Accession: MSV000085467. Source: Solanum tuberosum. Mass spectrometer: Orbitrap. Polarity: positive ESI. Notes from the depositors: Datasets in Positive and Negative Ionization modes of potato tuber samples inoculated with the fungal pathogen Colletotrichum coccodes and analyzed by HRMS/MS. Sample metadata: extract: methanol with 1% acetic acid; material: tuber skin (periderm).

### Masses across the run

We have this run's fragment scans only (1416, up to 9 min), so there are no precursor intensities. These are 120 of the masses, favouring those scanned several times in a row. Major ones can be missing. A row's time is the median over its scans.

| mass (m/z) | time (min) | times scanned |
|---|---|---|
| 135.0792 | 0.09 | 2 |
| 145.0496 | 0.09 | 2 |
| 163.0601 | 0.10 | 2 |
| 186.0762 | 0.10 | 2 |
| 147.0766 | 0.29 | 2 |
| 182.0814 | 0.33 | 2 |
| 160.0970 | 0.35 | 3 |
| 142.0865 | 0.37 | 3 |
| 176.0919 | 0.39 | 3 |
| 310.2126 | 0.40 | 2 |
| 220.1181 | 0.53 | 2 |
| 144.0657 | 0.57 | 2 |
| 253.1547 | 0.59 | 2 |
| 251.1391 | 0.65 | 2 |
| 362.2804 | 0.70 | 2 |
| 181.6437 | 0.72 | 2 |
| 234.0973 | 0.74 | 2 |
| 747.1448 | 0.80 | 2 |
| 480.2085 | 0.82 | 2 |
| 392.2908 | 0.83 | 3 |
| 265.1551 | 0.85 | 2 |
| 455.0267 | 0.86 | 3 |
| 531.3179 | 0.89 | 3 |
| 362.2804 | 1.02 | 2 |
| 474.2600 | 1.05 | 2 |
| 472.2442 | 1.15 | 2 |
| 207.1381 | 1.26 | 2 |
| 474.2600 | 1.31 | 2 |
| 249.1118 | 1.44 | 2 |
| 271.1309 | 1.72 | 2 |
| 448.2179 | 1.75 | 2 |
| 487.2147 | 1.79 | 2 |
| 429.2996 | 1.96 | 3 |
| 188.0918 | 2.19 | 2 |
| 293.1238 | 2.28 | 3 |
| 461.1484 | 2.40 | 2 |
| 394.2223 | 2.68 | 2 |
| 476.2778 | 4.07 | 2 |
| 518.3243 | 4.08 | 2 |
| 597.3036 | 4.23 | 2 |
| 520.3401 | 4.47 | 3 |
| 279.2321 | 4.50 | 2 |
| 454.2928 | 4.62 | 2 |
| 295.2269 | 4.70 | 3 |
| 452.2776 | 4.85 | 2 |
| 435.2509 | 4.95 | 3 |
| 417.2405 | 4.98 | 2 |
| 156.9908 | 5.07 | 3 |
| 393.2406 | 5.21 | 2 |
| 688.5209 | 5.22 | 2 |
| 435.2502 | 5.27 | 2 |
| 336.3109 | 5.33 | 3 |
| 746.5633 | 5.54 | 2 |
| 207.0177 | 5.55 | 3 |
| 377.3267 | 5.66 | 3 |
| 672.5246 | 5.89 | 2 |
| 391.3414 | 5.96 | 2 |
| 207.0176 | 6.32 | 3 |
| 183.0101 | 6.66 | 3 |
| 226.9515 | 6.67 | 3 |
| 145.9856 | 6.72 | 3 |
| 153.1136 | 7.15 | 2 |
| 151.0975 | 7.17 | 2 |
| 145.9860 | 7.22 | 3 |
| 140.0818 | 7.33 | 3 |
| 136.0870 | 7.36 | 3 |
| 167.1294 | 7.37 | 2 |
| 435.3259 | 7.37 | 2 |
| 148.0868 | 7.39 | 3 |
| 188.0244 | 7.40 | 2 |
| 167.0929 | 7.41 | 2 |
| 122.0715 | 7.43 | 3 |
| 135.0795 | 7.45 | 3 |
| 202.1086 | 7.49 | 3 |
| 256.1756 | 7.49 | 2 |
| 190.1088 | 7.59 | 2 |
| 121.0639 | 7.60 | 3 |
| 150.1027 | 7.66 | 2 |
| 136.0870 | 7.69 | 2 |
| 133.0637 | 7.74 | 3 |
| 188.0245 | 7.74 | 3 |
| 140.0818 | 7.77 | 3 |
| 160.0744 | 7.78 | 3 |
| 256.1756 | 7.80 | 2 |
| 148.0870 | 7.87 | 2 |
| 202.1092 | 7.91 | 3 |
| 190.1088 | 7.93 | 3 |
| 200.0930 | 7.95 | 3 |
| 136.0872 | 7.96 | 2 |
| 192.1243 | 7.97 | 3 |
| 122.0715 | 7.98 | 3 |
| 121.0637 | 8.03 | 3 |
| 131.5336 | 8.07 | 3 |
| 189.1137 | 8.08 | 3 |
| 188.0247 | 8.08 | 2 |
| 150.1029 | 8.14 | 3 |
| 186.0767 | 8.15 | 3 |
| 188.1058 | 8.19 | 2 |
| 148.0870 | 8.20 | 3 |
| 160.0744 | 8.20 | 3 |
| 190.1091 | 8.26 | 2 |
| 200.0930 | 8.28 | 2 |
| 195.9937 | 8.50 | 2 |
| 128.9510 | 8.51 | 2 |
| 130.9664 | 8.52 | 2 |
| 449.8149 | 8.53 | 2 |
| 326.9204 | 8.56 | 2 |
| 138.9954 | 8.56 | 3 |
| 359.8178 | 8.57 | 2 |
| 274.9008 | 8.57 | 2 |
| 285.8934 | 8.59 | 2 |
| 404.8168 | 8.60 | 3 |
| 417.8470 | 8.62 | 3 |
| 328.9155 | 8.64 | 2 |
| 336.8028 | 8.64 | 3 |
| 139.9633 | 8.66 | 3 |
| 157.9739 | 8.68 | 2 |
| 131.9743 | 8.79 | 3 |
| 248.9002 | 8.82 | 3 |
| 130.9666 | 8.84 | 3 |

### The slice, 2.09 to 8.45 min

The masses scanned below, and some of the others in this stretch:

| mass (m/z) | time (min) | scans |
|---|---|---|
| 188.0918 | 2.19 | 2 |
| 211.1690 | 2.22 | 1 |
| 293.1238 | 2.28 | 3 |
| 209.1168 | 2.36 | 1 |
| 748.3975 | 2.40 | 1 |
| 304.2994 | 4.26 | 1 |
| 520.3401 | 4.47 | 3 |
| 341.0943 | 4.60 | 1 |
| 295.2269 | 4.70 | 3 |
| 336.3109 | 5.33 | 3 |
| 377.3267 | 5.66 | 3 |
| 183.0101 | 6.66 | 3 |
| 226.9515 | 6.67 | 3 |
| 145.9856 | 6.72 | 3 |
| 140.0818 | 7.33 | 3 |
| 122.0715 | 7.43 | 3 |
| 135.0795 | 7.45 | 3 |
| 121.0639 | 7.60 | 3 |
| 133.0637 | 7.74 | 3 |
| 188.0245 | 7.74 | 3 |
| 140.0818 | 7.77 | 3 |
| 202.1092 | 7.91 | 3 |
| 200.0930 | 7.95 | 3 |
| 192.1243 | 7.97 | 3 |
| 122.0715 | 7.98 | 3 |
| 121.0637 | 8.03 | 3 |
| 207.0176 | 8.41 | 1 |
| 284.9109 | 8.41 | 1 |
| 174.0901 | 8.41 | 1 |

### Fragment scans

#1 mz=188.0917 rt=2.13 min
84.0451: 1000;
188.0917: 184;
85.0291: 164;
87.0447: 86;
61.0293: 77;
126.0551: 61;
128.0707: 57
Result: Composition C8H14NO4+; not identified further. Confidence 1.00.
Peak assignments:
61.0293 C2H5O2+ (loss of C6H9NO2)
84.0451 C4H6NO+ (loss of C4H8O3)
85.0291 C4H5O2+ (loss of C4H9NO2)
87.0447 C4H7O2+ (loss of C4H7NO2)
126.0551 C6H8NO2+ (loss of C2H6O2)
128.0707 C6H10NO2+ (loss of C2H4O2)
188.0917 precursor

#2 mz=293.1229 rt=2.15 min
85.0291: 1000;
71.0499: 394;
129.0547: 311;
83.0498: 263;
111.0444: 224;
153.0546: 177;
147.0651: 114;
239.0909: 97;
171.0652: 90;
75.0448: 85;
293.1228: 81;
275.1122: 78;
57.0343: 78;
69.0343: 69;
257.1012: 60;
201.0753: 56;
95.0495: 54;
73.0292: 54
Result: Composition C12H21O8+; not identified further. Confidence 1.00.
Peak assignments:
57.0343 C3H5O+
69.0343 C4H5O+
71.0499 C4H7O+
73.0292 C3H5O2+
75.0448 C3H7O2+
83.0498 C5H7O+
85.0291 C4H5O2+
95.0495 C6H7O+ (loss of C6H14O7)
111.0444 C6H7O2+ (loss of C6H14O6)
129.0547 C6H9O3+ (loss of C6H12O5)
147.0651 C6H11O4+ (loss of C6H10O4)
153.0546 C8H9O3+
171.0652 C8H11O4+ (loss of C4H10O4)
275.1122 C12H19O7+ (loss of H2O)
293.1228 precursor

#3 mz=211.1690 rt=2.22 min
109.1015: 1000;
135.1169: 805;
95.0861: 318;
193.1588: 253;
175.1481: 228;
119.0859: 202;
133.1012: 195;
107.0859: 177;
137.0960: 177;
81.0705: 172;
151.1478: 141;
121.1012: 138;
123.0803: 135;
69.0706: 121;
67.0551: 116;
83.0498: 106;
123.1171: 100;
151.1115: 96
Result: Ion C13H23O2+, likely [M+H]+ of C13H22O2; structure open. Confidence 0.83.
Peak assignments:
67.0551 C5H7+ (loss of C8H16O2)
69.0706 C5H9+ (loss of C8H14O2)
81.0705 C6H9+ (loss of C7H14O2)
83.0498 C5H7O+ (loss of C8H16O)
95.0861 C7H11+ (loss of C6H12O2)
107.0859 C8H11+ (loss of C5H12O2)
109.1015 C8H13+ (loss of C5H10O2)
121.1012 C9H13+ (loss of C4H10O2)
123.0803 C8H11O+ (loss of C5H12O)
123.1171 C9H15+ (loss of C4H8O2)
133.1012 C10H13+
135.1169 C10H15+ (loss of C3H8O2)
137.0960 C9H13O+ (loss of C4H10O)
151.1115 C10H15O+ (loss of C3H8O)
151.1478 C11H19+ (loss of C2H4O2)
175.1481 C13H19+ (loss of 2 H2O)
193.1588 C13H21O+ (loss of H2O)

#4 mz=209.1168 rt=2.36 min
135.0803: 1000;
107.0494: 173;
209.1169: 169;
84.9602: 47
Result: Composition C12H17O3+; not identified further. Confidence 0.99.
Peak assignments:
107.0494 C7H7O+ (loss of C5H10O2)
135.0803 C9H11O+ (loss of C3H6O2)
209.1169 precursor

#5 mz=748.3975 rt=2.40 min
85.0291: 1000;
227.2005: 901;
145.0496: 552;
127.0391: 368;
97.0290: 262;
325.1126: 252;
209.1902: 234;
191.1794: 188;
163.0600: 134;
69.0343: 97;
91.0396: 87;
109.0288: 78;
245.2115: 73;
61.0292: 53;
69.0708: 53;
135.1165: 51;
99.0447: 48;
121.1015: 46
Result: Ion C32H62NO18+, likely [M+NH4]+ of C32H58O18; structure open. Confidence 0.93.
Peak assignments:
61.0292 C2H5O2+
69.0343 C4H5O+
69.0708 C5H9+
85.0291 C4H5O2+
91.0396 C3H7O3+
97.0290 C5H5O2+
99.0447 C5H7O2+
109.0288 C6H5O2+
121.1015 C9H13+
127.0391 C6H7O3+
135.1165 C10H15+
145.0496 C6H9O4+
163.0600 C6H11O5+
191.1794 C14H23+
209.1902 C14H25O+
227.2005 C14H27O2+
245.2115 C14H29O3+
325.1126 C12H21O10+

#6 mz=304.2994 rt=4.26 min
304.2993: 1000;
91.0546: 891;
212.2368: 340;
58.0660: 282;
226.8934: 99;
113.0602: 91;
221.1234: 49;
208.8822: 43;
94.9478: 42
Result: Benzododecinium, CCCCCCCCCCCC[N+](C)(C)Cc1ccccc1 or a close isomer (C21H38N, [M]+). Confidence 0.92. Likely class: Benzene and substituted derivatives. A better scan would help confirm this.
Peak assignments:
58.0660 C3H8N+
91.0546 C7H7+
304.2993 precursor

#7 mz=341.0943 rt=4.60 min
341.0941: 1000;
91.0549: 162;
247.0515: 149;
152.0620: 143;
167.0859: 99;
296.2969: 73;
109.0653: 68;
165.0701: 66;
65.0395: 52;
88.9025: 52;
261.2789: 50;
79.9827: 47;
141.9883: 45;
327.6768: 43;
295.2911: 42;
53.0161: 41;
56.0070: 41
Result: Ion C19H18O4P+, likely [M+H]+ of C19H17O4P; structure open. Confidence 0.77.
Chance of each structure for C19H17O4P [M+H]+:
(4-methylphenyl) diphenyl phosphate, Cc1ccc(OP(=O)(Oc2ccccc2)Oc2ccccc2)cc1: 29%
Diphenylcresyl phosphate, Cc1ccccc1OP(=O)(Oc1ccccc1)Oc1ccccc1: 19%
something else: 52%
Peak assignments:
65.0395 C5H5+
91.0549 C7H7+
109.0653 C7H9O+
152.0620 C12H8+•
165.0701 C13H9+ (loss of C6H9O4P)
167.0859 C13H11+ (loss of C6H7O4P)
247.0515 C13H12O3P+ (loss of C6H6O)
341.0941 precursor

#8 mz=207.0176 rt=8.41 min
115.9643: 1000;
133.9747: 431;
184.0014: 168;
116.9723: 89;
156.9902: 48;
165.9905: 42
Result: Reads as inorganic or metal-containing ion. A better scan would help confirm this. Confidence 0.78.

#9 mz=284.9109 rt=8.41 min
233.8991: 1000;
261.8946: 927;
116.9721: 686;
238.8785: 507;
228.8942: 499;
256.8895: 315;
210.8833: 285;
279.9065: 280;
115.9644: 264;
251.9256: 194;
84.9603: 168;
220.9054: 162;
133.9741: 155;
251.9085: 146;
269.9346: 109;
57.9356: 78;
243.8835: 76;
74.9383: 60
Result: Reads as inorganic or metal-containing ion. Confidence 0.80.

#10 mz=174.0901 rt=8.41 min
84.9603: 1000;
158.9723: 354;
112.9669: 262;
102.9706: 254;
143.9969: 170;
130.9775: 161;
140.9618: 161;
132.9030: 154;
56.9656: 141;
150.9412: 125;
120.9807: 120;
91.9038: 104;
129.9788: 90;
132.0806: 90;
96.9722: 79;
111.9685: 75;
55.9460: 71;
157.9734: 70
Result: Small ions: 132.0806 C9H10N+.

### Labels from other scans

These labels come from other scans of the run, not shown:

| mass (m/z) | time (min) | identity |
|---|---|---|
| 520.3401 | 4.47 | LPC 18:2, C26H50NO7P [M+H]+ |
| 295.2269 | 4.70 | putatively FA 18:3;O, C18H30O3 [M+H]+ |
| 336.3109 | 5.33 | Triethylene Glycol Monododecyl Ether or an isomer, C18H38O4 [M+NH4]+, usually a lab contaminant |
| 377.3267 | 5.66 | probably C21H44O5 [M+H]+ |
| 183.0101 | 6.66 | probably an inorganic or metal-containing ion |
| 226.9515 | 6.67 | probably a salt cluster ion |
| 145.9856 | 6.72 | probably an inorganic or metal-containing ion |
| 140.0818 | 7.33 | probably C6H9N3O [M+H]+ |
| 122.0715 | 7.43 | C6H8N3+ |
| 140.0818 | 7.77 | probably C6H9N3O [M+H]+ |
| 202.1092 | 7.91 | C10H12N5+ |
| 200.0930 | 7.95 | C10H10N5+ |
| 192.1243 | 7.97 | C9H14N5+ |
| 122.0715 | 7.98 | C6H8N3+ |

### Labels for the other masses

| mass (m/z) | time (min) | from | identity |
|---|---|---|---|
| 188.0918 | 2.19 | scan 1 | C8H14NO4+ |
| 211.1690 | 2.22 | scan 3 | probably C13H22O2 [M+H]+ |
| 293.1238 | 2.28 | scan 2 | C12H21O8+ |
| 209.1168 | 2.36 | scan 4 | C12H17O3+ |
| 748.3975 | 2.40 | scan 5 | probably C32H58O18 [M+NH4]+ |
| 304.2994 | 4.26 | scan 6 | likely Benzododecinium or an isomer, C21H38N [M]+, usually a lab contaminant |
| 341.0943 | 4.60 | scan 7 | probably C19H17O4P [M+H]+ |
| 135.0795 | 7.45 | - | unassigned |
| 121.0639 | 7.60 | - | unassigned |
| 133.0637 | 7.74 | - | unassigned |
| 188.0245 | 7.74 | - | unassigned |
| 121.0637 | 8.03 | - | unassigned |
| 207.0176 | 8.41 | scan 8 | probably an inorganic or metal-containing ion |
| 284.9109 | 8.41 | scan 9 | probably an inorganic or metal-containing ion |
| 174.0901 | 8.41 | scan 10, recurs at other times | unassigned (perhaps background, or a peak's tail) |